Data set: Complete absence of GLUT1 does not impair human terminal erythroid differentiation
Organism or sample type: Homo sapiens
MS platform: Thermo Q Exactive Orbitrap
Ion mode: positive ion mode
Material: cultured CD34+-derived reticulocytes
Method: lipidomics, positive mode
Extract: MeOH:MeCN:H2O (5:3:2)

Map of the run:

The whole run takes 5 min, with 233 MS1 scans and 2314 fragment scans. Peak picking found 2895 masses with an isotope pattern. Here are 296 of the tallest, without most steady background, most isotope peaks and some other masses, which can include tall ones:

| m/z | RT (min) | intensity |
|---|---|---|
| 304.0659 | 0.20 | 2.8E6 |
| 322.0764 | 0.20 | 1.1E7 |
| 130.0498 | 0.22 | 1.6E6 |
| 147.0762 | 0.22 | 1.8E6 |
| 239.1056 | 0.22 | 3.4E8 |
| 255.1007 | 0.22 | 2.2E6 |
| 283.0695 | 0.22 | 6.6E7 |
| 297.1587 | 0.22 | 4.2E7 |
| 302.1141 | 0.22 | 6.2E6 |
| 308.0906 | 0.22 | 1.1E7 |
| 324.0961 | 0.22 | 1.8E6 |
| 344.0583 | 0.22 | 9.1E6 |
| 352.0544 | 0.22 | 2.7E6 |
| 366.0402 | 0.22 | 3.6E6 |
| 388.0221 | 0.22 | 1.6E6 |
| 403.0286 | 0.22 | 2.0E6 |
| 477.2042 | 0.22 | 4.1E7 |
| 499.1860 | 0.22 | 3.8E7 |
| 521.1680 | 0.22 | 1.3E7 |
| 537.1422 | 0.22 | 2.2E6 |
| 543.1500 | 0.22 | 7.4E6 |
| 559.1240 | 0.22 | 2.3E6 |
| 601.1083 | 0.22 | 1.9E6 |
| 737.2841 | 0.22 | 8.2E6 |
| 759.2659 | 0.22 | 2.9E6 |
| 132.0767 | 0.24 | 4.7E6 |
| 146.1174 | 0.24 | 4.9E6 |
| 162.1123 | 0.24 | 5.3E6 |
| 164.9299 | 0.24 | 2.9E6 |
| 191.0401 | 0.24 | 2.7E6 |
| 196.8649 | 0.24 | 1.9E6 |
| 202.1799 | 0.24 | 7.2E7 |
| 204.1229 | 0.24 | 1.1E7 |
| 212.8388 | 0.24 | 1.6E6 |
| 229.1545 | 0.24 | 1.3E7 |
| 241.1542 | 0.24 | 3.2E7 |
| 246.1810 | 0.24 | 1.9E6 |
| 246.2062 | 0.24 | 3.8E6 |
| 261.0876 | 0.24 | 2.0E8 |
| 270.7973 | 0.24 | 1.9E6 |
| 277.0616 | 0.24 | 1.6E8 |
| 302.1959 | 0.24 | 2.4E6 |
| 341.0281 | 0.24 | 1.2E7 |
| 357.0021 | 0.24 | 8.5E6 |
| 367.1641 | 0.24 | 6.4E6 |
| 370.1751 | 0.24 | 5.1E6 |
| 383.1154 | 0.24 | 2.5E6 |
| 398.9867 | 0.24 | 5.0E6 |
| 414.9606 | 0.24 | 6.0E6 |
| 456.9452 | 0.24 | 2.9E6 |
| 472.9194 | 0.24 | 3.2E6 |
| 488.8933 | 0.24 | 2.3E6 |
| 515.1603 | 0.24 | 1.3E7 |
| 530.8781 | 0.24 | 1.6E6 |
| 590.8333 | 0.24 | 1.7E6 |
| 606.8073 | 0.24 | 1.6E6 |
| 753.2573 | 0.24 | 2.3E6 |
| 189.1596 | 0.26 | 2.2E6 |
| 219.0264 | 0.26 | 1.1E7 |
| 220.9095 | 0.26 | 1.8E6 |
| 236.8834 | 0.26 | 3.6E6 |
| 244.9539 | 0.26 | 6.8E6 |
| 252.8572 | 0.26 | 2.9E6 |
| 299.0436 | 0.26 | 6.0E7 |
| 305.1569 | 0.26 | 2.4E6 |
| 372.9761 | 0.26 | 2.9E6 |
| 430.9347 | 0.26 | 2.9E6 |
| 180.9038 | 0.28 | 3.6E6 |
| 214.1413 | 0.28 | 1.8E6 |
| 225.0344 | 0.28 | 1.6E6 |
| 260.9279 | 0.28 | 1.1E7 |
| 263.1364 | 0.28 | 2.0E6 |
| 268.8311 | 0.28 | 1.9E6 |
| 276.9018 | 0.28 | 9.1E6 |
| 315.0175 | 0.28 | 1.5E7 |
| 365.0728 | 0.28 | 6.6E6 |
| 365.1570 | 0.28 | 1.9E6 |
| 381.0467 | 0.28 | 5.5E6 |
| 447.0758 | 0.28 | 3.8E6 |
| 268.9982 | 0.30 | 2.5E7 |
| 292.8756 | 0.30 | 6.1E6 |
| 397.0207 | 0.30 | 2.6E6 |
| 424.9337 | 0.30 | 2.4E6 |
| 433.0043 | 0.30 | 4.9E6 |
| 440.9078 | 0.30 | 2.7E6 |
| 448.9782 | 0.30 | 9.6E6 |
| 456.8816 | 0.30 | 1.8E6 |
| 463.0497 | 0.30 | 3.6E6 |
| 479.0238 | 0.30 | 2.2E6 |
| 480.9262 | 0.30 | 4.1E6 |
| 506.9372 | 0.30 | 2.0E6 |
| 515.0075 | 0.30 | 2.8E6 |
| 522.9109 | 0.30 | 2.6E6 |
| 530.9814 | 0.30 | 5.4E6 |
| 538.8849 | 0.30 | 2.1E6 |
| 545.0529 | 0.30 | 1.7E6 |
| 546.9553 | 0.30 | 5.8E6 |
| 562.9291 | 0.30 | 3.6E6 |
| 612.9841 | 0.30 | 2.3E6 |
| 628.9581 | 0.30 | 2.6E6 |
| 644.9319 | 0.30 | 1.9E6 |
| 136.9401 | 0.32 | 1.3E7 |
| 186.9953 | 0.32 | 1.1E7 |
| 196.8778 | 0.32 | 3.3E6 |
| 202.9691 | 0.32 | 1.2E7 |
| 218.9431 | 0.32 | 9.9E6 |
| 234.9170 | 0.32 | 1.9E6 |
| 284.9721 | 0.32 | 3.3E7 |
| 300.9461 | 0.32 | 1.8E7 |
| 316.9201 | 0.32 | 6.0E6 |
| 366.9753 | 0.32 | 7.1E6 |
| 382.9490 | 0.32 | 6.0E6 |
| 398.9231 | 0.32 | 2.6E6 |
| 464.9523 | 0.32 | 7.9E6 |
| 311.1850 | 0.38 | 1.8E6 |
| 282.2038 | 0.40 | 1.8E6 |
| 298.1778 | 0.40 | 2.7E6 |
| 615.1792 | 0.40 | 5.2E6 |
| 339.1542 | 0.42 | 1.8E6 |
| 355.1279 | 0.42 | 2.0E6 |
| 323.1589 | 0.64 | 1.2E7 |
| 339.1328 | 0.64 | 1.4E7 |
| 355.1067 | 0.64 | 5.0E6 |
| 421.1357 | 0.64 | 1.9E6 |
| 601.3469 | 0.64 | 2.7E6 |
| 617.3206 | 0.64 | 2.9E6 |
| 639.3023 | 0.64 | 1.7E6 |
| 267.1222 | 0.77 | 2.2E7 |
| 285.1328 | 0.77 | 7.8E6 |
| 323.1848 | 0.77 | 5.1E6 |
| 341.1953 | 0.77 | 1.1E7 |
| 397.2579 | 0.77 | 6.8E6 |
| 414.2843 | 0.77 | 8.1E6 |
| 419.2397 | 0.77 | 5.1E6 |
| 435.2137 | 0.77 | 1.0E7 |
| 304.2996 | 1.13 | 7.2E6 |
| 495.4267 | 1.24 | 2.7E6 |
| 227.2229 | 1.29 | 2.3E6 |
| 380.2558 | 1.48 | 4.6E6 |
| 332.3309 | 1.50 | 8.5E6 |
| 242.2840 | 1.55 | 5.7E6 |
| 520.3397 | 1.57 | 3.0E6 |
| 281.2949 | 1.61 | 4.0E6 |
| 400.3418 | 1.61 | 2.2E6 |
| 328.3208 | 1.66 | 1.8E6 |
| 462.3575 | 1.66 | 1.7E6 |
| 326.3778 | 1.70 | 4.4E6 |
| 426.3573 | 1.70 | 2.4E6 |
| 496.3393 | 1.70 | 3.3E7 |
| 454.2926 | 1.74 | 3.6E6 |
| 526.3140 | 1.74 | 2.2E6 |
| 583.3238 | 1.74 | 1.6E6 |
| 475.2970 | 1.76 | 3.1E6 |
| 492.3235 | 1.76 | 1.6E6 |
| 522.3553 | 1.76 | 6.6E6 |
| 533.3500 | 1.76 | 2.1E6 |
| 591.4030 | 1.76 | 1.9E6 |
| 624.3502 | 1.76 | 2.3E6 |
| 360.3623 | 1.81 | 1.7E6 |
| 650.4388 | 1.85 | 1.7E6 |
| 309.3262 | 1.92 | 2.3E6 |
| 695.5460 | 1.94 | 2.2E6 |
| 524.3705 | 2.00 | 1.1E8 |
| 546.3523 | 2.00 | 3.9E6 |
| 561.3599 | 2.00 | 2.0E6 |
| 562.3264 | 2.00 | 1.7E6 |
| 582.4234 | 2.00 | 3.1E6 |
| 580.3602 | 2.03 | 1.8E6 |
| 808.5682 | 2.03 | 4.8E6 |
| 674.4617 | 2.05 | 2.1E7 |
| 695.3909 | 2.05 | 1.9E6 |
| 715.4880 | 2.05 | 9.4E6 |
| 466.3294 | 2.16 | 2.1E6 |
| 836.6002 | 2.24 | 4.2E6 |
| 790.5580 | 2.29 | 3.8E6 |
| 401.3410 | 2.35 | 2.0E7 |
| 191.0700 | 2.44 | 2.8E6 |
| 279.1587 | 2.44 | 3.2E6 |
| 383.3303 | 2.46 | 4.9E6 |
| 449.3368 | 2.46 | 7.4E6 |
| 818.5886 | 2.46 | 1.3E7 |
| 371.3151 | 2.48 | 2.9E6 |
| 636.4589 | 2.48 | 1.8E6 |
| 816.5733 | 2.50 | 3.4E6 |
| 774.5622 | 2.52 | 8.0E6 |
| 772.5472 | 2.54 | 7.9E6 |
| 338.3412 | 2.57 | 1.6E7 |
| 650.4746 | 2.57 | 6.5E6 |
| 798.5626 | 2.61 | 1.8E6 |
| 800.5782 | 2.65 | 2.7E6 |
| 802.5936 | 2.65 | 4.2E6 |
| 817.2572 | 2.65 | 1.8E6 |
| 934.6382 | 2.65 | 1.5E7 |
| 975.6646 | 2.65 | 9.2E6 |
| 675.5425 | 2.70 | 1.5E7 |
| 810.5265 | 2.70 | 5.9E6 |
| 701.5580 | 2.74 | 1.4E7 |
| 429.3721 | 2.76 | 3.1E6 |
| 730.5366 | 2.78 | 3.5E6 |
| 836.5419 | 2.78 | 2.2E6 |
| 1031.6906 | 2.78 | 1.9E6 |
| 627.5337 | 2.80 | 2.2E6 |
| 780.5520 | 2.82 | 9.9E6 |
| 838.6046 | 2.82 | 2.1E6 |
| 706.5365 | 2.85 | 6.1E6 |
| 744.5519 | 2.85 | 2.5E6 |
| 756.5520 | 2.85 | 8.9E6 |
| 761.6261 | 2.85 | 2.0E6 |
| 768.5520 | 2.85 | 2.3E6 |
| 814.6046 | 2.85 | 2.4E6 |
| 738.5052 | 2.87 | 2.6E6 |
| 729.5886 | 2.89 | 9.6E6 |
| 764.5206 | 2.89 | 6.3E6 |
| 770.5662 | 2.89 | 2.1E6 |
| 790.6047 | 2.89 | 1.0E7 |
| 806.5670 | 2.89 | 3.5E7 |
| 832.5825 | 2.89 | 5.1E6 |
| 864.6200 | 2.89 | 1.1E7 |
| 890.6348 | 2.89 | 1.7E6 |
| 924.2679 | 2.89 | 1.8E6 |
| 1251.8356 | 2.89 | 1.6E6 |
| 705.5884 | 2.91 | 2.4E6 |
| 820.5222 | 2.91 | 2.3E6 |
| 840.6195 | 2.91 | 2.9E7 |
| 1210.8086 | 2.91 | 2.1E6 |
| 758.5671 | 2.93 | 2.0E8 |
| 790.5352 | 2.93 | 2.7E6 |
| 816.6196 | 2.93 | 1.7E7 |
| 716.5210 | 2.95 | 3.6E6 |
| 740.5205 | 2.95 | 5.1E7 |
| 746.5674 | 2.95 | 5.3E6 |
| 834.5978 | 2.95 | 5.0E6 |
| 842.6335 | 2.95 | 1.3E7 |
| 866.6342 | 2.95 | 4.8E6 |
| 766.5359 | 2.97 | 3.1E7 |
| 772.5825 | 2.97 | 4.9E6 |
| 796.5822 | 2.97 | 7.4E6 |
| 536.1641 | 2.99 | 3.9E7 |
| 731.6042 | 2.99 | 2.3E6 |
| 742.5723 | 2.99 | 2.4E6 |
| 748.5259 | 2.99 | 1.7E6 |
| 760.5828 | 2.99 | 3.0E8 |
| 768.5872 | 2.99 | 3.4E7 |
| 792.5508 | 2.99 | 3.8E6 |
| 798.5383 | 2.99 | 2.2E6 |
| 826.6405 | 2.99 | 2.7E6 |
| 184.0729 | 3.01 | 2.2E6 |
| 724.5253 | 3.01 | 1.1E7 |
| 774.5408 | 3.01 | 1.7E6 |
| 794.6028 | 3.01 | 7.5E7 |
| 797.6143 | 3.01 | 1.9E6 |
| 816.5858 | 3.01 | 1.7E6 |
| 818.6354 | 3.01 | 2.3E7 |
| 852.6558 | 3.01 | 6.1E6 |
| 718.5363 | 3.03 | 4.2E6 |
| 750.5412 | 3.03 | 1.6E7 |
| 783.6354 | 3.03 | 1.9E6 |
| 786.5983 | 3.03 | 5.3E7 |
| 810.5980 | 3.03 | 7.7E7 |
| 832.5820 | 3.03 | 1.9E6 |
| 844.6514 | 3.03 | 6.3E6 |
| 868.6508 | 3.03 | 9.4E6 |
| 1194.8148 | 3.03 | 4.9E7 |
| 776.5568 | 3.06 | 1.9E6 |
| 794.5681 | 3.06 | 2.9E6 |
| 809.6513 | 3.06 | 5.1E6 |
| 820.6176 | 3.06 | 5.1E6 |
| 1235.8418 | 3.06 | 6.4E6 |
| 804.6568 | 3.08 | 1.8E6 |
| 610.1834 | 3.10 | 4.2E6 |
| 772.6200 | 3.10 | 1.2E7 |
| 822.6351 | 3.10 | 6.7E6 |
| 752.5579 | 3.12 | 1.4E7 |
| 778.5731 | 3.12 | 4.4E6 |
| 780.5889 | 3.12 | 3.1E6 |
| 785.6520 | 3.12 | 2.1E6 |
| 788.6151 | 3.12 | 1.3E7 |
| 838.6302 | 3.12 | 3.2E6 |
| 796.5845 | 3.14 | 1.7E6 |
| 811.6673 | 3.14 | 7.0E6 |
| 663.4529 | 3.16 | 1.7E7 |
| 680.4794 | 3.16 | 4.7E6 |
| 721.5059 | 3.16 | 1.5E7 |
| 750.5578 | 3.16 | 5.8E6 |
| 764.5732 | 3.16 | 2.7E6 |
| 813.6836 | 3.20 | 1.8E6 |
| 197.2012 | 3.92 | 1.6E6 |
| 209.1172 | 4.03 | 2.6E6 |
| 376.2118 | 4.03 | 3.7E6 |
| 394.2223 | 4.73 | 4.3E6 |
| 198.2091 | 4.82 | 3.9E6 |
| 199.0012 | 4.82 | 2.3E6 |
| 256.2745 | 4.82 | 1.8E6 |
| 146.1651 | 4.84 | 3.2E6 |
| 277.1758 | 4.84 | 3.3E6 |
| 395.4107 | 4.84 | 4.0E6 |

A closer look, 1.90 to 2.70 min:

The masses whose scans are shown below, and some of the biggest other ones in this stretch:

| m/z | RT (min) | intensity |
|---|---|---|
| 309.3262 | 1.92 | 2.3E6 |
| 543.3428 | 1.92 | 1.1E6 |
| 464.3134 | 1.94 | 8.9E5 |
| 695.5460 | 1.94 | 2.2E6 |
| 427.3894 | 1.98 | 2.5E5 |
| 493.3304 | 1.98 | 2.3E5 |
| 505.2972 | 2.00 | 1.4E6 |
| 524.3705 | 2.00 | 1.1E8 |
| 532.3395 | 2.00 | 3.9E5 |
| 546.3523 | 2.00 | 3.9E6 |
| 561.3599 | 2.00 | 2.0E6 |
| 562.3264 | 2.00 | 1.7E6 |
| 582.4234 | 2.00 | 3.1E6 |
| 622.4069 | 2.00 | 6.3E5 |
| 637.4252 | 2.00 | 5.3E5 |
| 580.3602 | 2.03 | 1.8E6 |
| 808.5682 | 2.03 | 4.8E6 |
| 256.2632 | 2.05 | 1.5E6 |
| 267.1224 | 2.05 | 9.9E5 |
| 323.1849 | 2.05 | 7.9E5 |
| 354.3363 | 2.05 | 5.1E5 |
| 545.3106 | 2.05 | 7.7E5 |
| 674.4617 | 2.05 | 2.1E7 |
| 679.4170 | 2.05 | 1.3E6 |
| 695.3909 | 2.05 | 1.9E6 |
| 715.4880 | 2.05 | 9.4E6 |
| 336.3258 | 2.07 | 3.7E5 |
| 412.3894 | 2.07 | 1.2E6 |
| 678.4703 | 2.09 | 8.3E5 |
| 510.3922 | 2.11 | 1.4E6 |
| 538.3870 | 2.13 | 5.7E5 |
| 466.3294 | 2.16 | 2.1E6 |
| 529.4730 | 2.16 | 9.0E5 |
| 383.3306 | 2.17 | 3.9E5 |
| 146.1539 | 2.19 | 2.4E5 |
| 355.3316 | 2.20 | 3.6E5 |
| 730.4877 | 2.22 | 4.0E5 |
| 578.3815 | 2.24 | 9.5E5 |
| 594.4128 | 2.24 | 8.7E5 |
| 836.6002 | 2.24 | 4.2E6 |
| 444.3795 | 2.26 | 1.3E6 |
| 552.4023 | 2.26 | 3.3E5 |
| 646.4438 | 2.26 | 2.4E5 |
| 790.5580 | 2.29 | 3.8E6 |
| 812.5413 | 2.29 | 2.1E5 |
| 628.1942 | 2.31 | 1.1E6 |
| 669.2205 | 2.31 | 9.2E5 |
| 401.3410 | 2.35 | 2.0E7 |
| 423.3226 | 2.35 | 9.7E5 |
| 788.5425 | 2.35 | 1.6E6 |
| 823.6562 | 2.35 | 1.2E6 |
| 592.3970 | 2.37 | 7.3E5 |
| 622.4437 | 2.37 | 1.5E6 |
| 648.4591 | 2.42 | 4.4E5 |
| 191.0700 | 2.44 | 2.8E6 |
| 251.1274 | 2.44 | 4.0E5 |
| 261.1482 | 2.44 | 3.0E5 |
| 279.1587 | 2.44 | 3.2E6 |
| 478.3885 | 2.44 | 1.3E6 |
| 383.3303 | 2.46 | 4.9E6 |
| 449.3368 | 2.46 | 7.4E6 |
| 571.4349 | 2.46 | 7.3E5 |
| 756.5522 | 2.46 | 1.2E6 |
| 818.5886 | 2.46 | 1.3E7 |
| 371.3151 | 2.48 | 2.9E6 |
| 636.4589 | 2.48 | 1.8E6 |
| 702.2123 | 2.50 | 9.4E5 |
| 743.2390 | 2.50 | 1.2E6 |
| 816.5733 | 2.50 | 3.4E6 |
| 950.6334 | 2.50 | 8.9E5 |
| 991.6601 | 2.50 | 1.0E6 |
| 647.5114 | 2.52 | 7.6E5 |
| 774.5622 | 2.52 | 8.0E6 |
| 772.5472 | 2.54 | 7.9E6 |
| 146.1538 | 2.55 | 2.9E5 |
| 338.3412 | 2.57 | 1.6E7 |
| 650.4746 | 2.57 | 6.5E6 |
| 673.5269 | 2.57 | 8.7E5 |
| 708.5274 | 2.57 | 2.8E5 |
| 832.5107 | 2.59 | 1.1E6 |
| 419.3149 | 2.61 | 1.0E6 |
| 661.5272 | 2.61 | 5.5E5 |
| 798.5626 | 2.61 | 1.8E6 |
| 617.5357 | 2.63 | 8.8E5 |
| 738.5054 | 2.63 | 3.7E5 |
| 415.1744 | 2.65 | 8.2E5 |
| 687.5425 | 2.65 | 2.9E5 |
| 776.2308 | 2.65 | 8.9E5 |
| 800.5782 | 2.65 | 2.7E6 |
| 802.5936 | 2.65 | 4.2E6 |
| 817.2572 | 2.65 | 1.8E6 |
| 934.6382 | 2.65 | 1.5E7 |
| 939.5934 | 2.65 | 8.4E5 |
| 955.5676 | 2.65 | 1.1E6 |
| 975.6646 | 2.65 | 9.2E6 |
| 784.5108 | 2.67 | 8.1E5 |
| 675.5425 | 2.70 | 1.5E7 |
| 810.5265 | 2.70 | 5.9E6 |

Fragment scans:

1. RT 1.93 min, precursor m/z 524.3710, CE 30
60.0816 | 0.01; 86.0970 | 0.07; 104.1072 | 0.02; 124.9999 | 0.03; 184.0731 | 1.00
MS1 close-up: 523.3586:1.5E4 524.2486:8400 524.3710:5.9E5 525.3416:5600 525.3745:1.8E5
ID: The ion is C26H55NO7P+. Estimated probability 1.00. Class: Glycerophospholipids.
Assigned peaks: m/z 86.0970 C5H12N+; m/z 184.0731 C5H15NO4P+

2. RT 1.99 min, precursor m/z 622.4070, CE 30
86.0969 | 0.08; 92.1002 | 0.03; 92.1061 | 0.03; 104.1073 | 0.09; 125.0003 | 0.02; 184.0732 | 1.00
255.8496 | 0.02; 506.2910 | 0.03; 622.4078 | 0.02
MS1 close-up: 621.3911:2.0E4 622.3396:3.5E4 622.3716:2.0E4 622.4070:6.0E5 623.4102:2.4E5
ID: The ion is C31H61NO9P+. Estimated probability 0.99. Class: Glycerophospholipids.
Assigned peaks: m/z 86.0969 C5H12N+; m/z 104.1073 C5H14NO+; m/z 184.0732 C5H15NO4P+; m/z 622.4078 precursor

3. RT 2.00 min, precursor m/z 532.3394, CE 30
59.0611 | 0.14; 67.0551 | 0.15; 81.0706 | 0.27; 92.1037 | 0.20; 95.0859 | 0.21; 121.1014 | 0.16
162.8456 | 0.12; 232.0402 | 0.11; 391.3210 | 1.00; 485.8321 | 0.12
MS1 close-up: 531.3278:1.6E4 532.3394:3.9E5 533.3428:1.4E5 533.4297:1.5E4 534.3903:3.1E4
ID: Level 3: LPE 22:3 | C27H50NO7P | [M+H]+.
Assigned peaks: m/z 67.0551 C5H7+; m/z 81.0706 C6H9+; m/z 95.0859 C7H11+; m/z 121.1014 C9H13+; m/z 391.3210 C25H43O3+

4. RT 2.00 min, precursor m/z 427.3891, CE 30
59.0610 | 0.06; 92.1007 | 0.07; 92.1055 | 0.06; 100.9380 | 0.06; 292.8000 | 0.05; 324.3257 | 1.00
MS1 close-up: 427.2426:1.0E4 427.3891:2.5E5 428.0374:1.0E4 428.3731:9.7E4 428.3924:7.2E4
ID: The ion is C25H51N2O3+.

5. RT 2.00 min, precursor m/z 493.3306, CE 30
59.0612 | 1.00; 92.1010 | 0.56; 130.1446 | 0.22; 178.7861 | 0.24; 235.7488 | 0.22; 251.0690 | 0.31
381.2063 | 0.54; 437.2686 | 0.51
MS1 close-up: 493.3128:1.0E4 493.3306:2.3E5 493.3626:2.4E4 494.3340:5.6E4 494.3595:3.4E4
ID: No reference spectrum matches. No formula scored well. Precursor loses C4H8 to 437.2686.

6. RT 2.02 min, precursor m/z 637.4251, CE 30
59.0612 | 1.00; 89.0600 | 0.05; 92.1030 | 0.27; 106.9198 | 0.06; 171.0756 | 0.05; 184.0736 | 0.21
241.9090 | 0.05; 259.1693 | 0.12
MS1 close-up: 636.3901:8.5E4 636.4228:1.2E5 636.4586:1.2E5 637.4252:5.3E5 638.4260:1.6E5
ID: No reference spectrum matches. No formula scored well.

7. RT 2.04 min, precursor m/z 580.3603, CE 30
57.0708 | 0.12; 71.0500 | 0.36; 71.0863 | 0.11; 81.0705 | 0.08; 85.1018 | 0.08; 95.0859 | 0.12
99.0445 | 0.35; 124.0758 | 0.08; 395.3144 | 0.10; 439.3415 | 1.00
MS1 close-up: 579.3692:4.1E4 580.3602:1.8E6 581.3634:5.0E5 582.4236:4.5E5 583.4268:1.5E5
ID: The ion is C28H55NO9P+. Estimated probability 1.00. Class: Glycerophospholipids.
Assigned peaks: m/z 57.0708 C4H9+; m/z 71.0500 C4H7O+; m/z 71.0863 C5H11+; m/z 81.0705 C6H9+; m/z 85.1018 C6H13+; m/z 95.0859 C7H11+; m/z 99.0445 C5H7O2+; m/z 124.0758 C7H10NO+; m/z 439.3415 C26H47O5+

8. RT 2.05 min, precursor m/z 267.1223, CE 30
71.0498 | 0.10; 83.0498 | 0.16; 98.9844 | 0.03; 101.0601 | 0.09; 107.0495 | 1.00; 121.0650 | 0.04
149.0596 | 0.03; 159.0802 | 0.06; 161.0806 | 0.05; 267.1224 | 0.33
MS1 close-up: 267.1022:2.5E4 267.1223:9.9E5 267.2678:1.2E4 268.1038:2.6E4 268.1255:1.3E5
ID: Level 3: related to the [M+H-H2O]+ ion of Phomopsolid B, CC=C(C)C(=O)OC1C=CC(=O)OC1C=CC(O)C(C)O, with -C (-12.0000 Da). Ion formula C14H19O5+. The link is tentative.
Assigned peaks: m/z 71.0498 C4H7O+; m/z 83.0498 C5H7O+; m/z 101.0601 C5H9O2+; m/z 107.0495 C7H7O+; m/z 121.0650 C8H9O+; m/z 149.0596 C9H9O2+; m/z 267.1224 precursor

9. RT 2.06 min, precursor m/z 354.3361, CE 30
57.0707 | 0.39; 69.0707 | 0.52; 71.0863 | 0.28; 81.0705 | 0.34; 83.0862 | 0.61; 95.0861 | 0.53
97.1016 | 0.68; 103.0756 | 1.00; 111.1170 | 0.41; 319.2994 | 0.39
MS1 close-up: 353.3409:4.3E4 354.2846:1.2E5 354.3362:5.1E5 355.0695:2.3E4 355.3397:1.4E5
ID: The ion is C22H44NO2+. Estimated probability 0.99.
Assigned peaks: m/z 57.0707 C4H9+; m/z 69.0707 C5H9+; m/z 71.0863 C5H11+; m/z 81.0705 C6H9+; m/z 83.0862 C6H11+; m/z 95.0861 C7H11+; m/z 97.1016 C7H13+; m/z 103.0756 C5H11O2+; m/z 111.1170 C8H15+; m/z 319.2994 C22H39O+ (loss of H2O + NH3)

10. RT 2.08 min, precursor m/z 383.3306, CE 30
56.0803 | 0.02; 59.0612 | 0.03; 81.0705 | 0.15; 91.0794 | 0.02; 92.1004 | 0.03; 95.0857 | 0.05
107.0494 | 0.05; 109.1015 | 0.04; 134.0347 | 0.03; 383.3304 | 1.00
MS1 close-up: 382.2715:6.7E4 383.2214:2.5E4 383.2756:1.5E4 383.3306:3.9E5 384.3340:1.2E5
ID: The ion is C27H43O+. Estimated probability 0.92. Class: Steroids and steroid derivatives.
Structure candidates, most likely first: 0.39 3,5-cholestadien-7-one, CC(C)CCCC(C)C1CCC2C3C(=O)C=C4C=CCCC4(C)C3CCC12C as [M+H]+; 0.14 CC(C)CCCC(C)C1CCC2C3C(C=O)=C4C=CCCC4(C)C3CCC12C as [M+H]+; 0.07 7-Oxocholesterol, CC(C)CCCC(C)C1CCC2C3C(=O)C=C4CC(O)CCC4(C)C3CCC12C as [M+H-H2O]+; 0.40 not listed
Assigned peaks: m/z 81.0705 C6H9+; m/z 95.0857 C7H11+; m/z 107.0494 C7H7O+; m/z 109.1015 C8H13+; m/z 383.3304 precursor

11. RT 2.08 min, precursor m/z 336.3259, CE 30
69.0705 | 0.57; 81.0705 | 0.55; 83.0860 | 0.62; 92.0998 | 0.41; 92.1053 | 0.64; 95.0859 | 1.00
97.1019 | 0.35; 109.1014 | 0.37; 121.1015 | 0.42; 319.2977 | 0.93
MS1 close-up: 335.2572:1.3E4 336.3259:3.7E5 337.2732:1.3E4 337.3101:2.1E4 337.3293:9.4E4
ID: The ion is C22H42NO+. Estimated probability 0.96.
Assigned peaks: m/z 69.0705 C5H9+; m/z 81.0705 C6H9+; m/z 83.0860 C6H11+; m/z 95.0859 C7H11+; m/z 97.1019 C7H13+; m/z 109.1014 C8H13+; m/z 121.1015 C9H13+

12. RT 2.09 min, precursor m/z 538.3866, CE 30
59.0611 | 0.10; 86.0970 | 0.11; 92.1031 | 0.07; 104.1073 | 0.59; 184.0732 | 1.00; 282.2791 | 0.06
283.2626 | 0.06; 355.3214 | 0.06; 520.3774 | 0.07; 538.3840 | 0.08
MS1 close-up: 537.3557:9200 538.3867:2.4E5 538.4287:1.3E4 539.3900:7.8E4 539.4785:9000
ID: lysophosphatidylcholine; LPC 19:0; C27H56NO7P; [M+H]+.
Assigned peaks: m/z 86.0970 C5H12N+; m/z 104.1073 C5H14NO+; m/z 184.0732 C5H15NO4P+; m/z 282.2791 C18H36NO+; m/z 355.3214 C22H43O3+; m/z 520.3774 C27H55NO6P+ (loss of H2O); m/z 538.3840 precursor

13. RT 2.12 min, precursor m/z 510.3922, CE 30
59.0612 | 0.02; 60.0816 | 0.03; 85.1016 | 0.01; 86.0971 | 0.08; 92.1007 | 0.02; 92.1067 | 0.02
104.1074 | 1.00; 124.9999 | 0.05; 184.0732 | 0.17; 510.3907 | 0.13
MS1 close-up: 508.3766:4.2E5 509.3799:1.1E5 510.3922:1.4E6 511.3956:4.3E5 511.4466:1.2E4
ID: LPC O-18:0, C26H56NO6P, [M+H]+ (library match). The spectrum gives chain length, not branching or attachment site. Belongs to ether lysophosphatidylcholine.
Assigned peaks: m/z 60.0816 C3H10N+; m/z 85.1016 C6H13+; m/z 86.0971 C5H12N+; m/z 104.1074 C5H14NO+; m/z 124.9999 C2H6O4P+; m/z 184.0732 C5H15NO4P+; m/z 510.3907 precursor

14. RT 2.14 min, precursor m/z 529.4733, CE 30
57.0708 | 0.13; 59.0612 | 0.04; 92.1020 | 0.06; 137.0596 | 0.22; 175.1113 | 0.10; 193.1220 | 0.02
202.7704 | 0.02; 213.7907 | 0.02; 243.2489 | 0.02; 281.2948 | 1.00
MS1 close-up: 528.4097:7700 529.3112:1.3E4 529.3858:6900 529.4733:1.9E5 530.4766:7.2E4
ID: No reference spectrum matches. Formula candidates: C34H61N2O2+ 0.56. The first would be C34H60N2O2 as [M+H]+. Under C34H61N2O2+: fragment formulas: 281.2948 C18H37N2+, 175.1113 C12H15O+, 137.0596 C8H9O2+, 57.0708 C4H9+.

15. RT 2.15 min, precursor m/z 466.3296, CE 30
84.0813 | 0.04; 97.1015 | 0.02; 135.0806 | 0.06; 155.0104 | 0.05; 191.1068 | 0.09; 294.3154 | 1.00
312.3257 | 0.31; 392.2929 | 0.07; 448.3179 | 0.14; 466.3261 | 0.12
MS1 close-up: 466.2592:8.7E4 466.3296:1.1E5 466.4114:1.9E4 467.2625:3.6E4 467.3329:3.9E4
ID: Ion C23H49NO6P+, likely [M+H]+ of C23H48NO6P; structure open. Estimated probability 0.96. Class: Glycerophospholipids.
Assigned peaks: m/z 84.0813 C5H10N+; m/z 135.0806 C9H11O+; m/z 155.0104 C3H8O5P+; m/z 191.1068 C12H15O2+; m/z 294.3154 C20H40N+; m/z 392.2929 C20H43NO4P+ (loss of C3H6O2); m/z 466.3261 precursor

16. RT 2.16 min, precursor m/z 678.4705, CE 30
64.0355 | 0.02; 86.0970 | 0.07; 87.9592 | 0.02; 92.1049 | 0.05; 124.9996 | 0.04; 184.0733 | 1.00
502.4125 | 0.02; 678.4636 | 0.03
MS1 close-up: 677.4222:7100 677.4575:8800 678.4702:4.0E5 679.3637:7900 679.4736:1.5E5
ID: The ion is C35H69NO9P+. Estimated probability 0.98. Class: Glycerophospholipids.
Assigned peaks: m/z 86.0970 C5H12N+; m/z 184.0733 C5H15NO4P+

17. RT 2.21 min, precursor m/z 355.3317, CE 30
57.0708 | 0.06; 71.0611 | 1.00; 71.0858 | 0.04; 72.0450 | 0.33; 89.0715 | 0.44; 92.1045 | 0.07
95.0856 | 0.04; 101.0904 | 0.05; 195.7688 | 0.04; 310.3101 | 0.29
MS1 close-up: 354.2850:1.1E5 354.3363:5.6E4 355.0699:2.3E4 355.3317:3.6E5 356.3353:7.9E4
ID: Ion C21H43N2O2+, likely [M+H]+ of C21H42N2O2; structure open. Estimated probability 0.79.
Assigned peaks: m/z 57.0708 C4H9+; m/z 71.0611 C3H7N2+; m/z 72.0450 C3H6NO+; m/z 89.0715 C3H9N2O+; m/z 95.0856 C7H11+; m/z 310.3101 C20H40NO+ (loss of CH3NO)

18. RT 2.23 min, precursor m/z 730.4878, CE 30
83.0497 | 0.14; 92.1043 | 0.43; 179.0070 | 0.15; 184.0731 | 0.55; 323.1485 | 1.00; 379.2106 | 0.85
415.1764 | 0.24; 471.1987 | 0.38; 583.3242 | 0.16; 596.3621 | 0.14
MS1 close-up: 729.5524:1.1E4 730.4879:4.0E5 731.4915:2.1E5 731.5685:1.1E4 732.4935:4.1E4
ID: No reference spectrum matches. No formula scored well.

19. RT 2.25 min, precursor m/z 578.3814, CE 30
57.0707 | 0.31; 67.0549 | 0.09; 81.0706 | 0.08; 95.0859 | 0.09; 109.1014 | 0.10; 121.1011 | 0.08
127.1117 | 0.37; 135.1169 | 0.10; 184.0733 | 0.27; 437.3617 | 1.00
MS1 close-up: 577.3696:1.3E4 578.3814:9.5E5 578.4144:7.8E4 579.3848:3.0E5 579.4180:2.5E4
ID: The ion is C29H57NO8P+. Estimated probability 1.00. Class: Glycerophospholipids.
Assigned peaks: m/z 57.0707 C4H9+; m/z 67.0549 C5H7+; m/z 81.0706 C6H9+; m/z 95.0859 C7H11+; m/z 109.1014 C8H13+; m/z 121.1011 C9H13+; m/z 127.1117 C8H15O+; m/z 135.1169 C10H15+; m/z 184.0733 C5H15NO4P+

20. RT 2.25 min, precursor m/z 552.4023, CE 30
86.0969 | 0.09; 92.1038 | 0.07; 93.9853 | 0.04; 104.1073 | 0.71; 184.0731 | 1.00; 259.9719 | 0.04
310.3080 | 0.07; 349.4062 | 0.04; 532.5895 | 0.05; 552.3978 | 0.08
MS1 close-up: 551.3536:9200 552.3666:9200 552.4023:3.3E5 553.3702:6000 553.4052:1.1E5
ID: LPC 20:0, C28H58NO7P, [M+H]+; lysophosphatidylcholine by its class-specific fragments. The spectrum gives chain length, not branching or attachment site.
Assigned peaks: m/z 86.0969 C5H12N+; m/z 104.1073 C5H14NO+; m/z 184.0731 C5H15NO4P+; m/z 552.3978 precursor

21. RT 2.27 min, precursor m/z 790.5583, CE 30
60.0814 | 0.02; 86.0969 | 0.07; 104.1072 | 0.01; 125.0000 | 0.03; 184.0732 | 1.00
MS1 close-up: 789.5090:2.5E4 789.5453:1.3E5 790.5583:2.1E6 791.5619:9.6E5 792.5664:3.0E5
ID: Ion C42H81NO10P+, likely [M+H]+ of C42H80NO10P; structure open. Estimated probability 0.94. Class: Glycerophospholipids.
Assigned peaks: m/z 86.0969 C5H12N+; m/z 184.0732 C5H15NO4P+

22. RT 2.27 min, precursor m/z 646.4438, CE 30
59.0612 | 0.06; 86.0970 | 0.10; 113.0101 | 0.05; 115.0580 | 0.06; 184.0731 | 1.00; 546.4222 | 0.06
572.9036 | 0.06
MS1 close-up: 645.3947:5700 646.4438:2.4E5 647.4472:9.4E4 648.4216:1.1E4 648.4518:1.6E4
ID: [M+H]+ of PC 26:2, C34H64NO8P (rule-based lipid annotation).
Assigned peaks: m/z 86.0970 C5H12N+; m/z 184.0731 C5H15NO4P+

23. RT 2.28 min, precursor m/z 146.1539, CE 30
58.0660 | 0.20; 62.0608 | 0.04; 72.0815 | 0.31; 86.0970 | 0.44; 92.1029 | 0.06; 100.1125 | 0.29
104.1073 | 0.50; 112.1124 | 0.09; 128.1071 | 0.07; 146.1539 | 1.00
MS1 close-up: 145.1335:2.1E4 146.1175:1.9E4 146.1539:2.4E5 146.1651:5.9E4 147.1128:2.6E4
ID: Ion C8H20NO+, likely [M+H]+ of C8H19NO; structure open. Estimated probability 0.86. Class: Organonitrogen compounds.
Assigned peaks: m/z 58.0660 C3H8N+ (loss of C5H12O); m/z 62.0608 C2H8NO+ (loss of C6H12); m/z 72.0815 C4H10N+ (loss of C4H10O); m/z 86.0970 C5H12N+ (loss of C3H8O); m/z 100.1125 C6H14N+ (loss of C2H6O); m/z 104.1073 C5H14NO+ (loss of C3H6); m/z 112.1124 C7H14N+; m/z 146.1539 precursor

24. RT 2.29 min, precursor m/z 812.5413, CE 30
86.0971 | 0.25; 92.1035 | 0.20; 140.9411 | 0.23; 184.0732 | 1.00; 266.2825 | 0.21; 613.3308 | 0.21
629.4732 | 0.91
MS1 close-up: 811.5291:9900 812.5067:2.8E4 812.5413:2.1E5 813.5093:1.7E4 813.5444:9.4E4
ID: The ion is C42H80NNaO10P+. Estimated probability 0.92. Class: Glycerophospholipids. Another ion of the same compound would help confirm this.
Assigned peaks: m/z 86.0971 C5H12N+; m/z 629.4732 C39H66O4P+

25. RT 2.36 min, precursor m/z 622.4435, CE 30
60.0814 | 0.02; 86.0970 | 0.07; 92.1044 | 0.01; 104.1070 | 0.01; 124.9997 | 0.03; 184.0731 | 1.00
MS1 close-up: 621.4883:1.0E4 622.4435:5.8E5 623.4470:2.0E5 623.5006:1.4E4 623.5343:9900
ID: phosphatidylcholine; PC 24:0; C32H64NO8P; [M+H]+.
Assigned peaks: m/z 86.0970 C5H12N+; m/z 184.0731 C5H15NO4P+

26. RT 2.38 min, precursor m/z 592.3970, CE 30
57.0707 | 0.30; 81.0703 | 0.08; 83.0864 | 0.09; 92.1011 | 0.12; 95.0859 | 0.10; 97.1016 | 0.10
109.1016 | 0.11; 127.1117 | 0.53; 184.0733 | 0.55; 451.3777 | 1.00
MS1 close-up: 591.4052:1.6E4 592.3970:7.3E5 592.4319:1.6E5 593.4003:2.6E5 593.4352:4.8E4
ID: The ion is C30H59NO8P+. Estimated probability 1.00. Class: Glycerophospholipids.
Assigned peaks: m/z 57.0707 C4H9+; m/z 81.0703 C6H9+; m/z 83.0864 C6H11+; m/z 95.0859 C7H11+; m/z 97.1016 C7H13+; m/z 109.1016 C8H13+; m/z 127.1117 C8H15O+; m/z 184.0733 C5H15NO4P+; m/z 451.3777 C28H51O4+

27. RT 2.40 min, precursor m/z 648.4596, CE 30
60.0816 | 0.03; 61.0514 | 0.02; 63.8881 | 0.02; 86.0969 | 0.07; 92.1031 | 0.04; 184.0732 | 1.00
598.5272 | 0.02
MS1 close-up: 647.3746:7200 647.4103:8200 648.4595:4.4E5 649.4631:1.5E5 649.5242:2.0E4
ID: Lipid: PC 26:1 (C34H66NO8P, [M+H]+). Sum composition; the individual chains are not resolved.
Assigned peaks: m/z 86.0969 C5H12N+; m/z 184.0732 C5H15NO4P+

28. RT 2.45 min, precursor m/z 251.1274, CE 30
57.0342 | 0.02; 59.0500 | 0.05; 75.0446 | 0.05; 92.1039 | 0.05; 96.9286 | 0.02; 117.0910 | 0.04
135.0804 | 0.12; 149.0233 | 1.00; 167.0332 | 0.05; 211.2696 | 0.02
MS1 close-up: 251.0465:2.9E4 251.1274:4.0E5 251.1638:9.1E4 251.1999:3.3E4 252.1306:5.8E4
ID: Ion C14H19O4+, likely [M+H]+ of C14H18O4; structure open. Estimated probability 1.00. Class: Benzene and substituted derivatives.
Structure candidates for C14H18O4 [M+H]+, most likely first: 0.17 Diisopropyl phthalate, CC(C)OC(=O)c1ccccc1C(=O)OC(C)C; 0.07 Dipropyl phthalate, CCCOC(=O)c1ccccc1C(=O)OCCC; 0.76 not listed
Assigned peaks: m/z 59.0500 C3H7O+; m/z 75.0446 C3H7O2+; m/z 135.0804 C9H11O+; m/z 149.0233 C8H5O3+

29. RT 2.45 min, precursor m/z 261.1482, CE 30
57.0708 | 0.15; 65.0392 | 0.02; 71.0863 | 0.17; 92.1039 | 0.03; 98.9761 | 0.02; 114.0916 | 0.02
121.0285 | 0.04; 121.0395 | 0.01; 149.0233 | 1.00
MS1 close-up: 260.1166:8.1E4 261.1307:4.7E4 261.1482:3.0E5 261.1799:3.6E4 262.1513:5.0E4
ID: The ion is C16H21O3+. Estimated probability 1.00. Class: Benzene and substituted derivatives.
Assigned peaks: m/z 57.0708 C4H9+; m/z 71.0863 C5H11+; m/z 121.0285 C7H5O2+; m/z 149.0233 C8H5O3+

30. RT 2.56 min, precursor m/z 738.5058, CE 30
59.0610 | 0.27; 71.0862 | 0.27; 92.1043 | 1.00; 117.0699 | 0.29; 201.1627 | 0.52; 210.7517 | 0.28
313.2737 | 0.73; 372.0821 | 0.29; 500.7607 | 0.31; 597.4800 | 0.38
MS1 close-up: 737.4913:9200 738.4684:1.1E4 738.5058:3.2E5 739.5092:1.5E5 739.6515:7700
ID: Ion formula probably C41H73NO8P+.

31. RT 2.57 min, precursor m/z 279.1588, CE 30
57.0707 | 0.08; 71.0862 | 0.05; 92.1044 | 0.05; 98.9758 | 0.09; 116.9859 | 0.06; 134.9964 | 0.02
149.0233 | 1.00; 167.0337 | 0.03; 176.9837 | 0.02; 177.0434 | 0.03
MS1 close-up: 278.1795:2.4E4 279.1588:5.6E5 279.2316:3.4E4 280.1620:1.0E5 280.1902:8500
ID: [M+H]+ of C16H22O4; best candidate, uncertain: MEHP, CCCCC(CC)COC(=O)c1ccccc1C(=O)O. Estimated probability 0.55. Class: Benzene and substituted derivatives.
Structure candidates for C16H22O4 [M+H]+, most likely first: 0.55 MEHP, CCCCC(CC)COC(=O)c1ccccc1C(=O)O; 0.08 Dibutyl phthalate, CCCCOC(=O)c1ccccc1C(=O)OCCCC; 0.06 Octyl hydrogen phthalate, CCCCCCCCOC(=O)c1ccccc1C(=O)O; 0.04 Diisobutyl phthalate, CC(C)COC(=O)c1ccccc1C(=O)OCC(C)C; 0.27 not listed
Assigned peaks: m/z 57.0707 C4H9+; m/z 71.0862 C5H11+; m/z 149.0233 C8H5O3+

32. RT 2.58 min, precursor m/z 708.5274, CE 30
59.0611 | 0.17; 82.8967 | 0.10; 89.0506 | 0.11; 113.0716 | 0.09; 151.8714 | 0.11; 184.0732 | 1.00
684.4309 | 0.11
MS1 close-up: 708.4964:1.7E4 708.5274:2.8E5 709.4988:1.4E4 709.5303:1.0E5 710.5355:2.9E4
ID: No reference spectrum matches. No formula scored well.

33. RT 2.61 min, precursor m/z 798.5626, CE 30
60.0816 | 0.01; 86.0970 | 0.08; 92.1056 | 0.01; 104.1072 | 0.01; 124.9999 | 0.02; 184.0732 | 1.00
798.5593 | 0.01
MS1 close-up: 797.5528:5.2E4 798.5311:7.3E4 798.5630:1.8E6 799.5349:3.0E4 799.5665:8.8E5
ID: Ion formula probably C42H82NNaO9P+. Estimated probability 0.90. Class: Glycerophospholipids. Another ion of the same compound would help confirm this.
Assigned peaks: m/z 86.0970 C5H12N+; m/z 798.5593 precursor

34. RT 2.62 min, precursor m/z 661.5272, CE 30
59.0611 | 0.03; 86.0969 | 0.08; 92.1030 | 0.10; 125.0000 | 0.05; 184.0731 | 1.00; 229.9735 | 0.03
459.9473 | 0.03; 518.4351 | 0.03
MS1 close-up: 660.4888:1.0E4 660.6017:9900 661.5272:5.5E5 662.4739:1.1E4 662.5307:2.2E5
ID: Lipid: SM 31:1;O2 (C36H73N2O6P, [M+H]+).
Assigned peaks: m/z 86.0969 C5H12N+; m/z 125.0000 C2H6O4P+; m/z 184.0731 C5H15NO4P+

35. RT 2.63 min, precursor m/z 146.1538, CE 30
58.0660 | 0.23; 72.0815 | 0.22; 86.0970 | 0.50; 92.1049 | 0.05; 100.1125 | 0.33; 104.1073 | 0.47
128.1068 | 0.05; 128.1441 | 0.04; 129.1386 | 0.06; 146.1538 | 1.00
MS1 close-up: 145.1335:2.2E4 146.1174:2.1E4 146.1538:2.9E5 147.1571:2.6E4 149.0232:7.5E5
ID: Ion C8H20NO+, likely [M+H]+ of C8H19NO; structure open. Estimated probability 0.90. Class: Organonitrogen compounds.
Structure candidates for C8H19NO [M+H]+, most likely first: 0.31 N-ethyl-N-propylpropan-1-amine oxide, CCC[N+]([O-])(CC)CCC; 0.06 CCCC[N+](C)([O-])CCC (in silico); 0.63 not listed
Assigned peaks: m/z 58.0660 C3H8N+ (loss of C5H12O); m/z 72.0815 C4H10N+ (loss of C4H10O); m/z 86.0970 C5H12N+ (loss of C3H8O); m/z 100.1125 C6H14N+ (loss of C2H6O); m/z 104.1073 C5H14NO+ (loss of C3H6); m/z 128.1441 C8H18N+ (loss of H2O); m/z 146.1538 precursor

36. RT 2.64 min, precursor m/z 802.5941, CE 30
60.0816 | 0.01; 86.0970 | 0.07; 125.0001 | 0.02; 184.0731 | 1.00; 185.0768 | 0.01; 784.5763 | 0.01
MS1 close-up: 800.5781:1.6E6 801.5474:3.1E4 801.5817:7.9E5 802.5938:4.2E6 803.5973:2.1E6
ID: Lipid PC 36:2;O (C44H84NO9P, [M+H]+); chains and positions are not fixed. Estimated probability 0.93.
Assigned peaks: m/z 86.0970 C5H12N+; m/z 184.0731 C5H15NO4P+

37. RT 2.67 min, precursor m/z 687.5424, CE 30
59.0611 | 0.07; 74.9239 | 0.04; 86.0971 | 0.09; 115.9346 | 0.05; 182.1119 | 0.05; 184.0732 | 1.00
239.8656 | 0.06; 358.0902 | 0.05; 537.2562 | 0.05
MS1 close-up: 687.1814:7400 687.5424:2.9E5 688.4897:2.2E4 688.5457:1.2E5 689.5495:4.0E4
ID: Lipid: SM 33:2;O2 (C38H75N2O6P, [M+H]+).
Assigned peaks: m/z 59.0611 C2H7N2+; m/z 86.0971 C5H12N+; m/z 184.0732 C5H15NO4P+

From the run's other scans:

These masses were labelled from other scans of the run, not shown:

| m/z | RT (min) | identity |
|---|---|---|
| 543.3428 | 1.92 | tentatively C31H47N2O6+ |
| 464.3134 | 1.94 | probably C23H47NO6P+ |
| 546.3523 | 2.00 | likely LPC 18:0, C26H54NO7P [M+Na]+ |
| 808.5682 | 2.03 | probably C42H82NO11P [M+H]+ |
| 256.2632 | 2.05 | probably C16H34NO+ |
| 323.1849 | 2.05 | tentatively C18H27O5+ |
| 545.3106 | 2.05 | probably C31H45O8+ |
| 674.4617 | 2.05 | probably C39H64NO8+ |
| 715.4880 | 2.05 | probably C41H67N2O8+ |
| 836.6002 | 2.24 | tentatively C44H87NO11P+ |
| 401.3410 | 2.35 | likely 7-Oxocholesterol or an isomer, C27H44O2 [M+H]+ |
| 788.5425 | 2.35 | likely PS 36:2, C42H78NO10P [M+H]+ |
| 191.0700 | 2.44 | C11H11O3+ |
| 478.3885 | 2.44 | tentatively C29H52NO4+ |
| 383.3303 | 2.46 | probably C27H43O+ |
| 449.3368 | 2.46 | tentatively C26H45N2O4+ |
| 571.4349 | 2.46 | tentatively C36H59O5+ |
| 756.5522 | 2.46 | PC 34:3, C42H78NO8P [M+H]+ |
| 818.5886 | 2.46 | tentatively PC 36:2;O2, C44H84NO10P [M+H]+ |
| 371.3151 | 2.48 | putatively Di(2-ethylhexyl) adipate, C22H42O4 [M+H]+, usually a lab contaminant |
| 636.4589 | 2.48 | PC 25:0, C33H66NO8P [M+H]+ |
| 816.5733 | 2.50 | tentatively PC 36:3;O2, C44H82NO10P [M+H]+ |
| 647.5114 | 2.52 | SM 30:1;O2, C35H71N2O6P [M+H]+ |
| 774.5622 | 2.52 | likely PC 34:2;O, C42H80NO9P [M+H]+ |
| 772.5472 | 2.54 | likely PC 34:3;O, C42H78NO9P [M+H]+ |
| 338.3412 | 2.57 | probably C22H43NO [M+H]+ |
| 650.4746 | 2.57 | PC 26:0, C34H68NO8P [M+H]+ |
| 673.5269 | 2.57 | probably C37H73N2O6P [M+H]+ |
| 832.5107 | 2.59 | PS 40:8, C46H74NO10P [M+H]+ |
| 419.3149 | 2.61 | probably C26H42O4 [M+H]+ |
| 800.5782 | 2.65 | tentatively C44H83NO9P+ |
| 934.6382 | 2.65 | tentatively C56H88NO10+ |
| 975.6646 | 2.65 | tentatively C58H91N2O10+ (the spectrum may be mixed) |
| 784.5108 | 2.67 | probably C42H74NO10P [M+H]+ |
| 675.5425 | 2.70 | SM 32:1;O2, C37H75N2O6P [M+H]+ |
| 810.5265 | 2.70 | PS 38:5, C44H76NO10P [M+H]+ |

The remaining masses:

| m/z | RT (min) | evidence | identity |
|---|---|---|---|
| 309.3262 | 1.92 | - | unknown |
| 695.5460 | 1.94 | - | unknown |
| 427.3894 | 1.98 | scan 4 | probably C25H51N2O3+ |
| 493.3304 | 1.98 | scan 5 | unknown |
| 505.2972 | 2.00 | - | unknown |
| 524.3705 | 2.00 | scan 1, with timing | probably [M+H]+ of the molecule that gives 546.3523 (likely LPC 18:0) |
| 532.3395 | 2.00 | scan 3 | LPE 22:3, C27H50NO7P [M+H]+ |
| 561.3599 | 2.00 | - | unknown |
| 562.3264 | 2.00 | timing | probably [M+K]+ of the molecule that gives 546.3523 (likely LPC 18:0) |
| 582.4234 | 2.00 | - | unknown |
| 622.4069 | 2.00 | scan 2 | C31H61NO9P+ |
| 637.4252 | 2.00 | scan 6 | unknown |
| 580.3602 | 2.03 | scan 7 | C28H55NO9P+ |
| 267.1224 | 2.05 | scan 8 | C14H19O5+ |
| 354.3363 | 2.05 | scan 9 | C22H44NO2+ |
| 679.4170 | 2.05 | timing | probably [M+Na]+ of the molecule that gives 674.4617 (C39H60O8) |
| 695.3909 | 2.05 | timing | probably [M+K]+ of the molecule that gives 674.4617 (C39H60O8) |
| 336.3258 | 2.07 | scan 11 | C22H42NO+ |
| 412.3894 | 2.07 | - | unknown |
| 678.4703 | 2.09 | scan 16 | C35H69NO9P+ |
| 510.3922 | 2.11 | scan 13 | putatively LPC O-18:0, C26H56NO6P [M+H]+ |
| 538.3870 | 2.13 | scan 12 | LPC 19:0, C27H56NO7P [M+H]+ |
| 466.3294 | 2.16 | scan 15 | probably C23H48NO6P [M+H]+ |
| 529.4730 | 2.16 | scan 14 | unknown |
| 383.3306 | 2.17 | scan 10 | C27H43O+ |
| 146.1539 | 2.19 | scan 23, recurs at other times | probably C8H19NO [M+H]+ (perhaps background, or a peak's tail) |
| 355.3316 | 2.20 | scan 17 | probably C21H42N2O2 [M+H]+ |
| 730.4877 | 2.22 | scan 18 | unknown |
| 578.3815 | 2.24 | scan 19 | C29H57NO8P+ |
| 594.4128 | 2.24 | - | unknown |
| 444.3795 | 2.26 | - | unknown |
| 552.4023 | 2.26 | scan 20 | LPC 20:0, C28H58NO7P [M+H]+ |
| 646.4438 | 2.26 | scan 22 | PC 26:2, C34H64NO8P [M+H]+ |
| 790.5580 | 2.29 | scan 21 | probably C42H80NO10P [M+H]+ |
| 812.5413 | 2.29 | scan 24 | probably C42H80NNaO10P+ |
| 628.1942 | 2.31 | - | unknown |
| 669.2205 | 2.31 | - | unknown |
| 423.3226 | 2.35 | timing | probably [M+Na]+ of the molecule that gives 401.3410 (likely 7-Oxocholesterol or an isomer) |
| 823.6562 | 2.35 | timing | probably [2M+Na]+ of the molecule that gives 401.3410 (likely 7-Oxocholesterol or an isomer) |
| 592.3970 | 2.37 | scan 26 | C30H59NO8P+ |
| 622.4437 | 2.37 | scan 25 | PC 24:0, C32H64NO8P [M+H]+ |
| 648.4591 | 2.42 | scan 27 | PC 26:1, C34H66NO8P [M+H]+ |
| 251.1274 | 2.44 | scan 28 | probably C14H18O4 [M+H]+ |
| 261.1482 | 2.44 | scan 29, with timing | probably [M+H-H2O]+ of the molecule that gives 279.1587 (tentatively MEHP), usually a lab contaminant |
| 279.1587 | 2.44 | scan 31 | tentatively MEHP, C16H22O4 [M+H]+, usually a lab contaminant |
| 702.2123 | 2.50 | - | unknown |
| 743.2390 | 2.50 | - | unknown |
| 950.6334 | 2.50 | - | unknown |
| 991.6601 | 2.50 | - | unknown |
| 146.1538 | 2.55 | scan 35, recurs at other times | probably C8H19NO [M+H]+ (perhaps background, or a peak's tail) |
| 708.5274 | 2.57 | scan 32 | unknown |
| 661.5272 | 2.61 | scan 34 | SM 31:1;O2, C36H73N2O6P [M+H]+ |
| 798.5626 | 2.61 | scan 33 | tentatively C42H82NNaO9P+ |
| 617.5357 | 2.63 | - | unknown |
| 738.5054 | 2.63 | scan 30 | tentatively C41H73NO8P+ |
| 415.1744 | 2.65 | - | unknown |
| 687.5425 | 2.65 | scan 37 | SM 33:2;O2, C38H75N2O6P [M+H]+ |
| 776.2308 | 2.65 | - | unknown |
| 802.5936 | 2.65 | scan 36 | PC 36:2;O, C44H84NO9P [M+H]+ |
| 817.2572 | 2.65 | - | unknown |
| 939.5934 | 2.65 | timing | probably [M+Na]+ of the molecule that gives 934.6382 (tentatively C56H84O10) |
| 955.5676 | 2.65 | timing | probably [M+K]+ of the molecule that gives 934.6382 (tentatively C56H84O10) |

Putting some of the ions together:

- At 2.00 min, 3 masses probably come from one molecule, likely LPC 18:0 (C26H54NO7P): 546.3523 [M+Na]+, 524.3705 [M+H]+ and 562.3264 [M+K]+.
- At 2.05 min, 3 masses probably come from one molecule, C39H60O8: 674.4617 [M+NH4]+, 679.4170 [M+Na]+ and 695.3909 [M+K]+.
- At 2.35 min, 3 masses probably come from one molecule, likely 7-Oxocholesterol or an isomer (C27H44O2): 401.3410 [M+H]+, 423.3226 [M+Na]+ and 823.6562 [2M+Na]+.
- At 2.44 min, 2 masses probably come from one molecule, tentatively MEHP (C16H22O4), usually a lab contaminant: 279.1587 [M+H]+ and 261.1482 [M+H-H2O]+.
- At 2.65 min, 3 masses probably come from one molecule, C56H84O10: 934.6382 [M+NH4]+, 939.5934 [M+Na]+ and 955.5676 [M+K]+.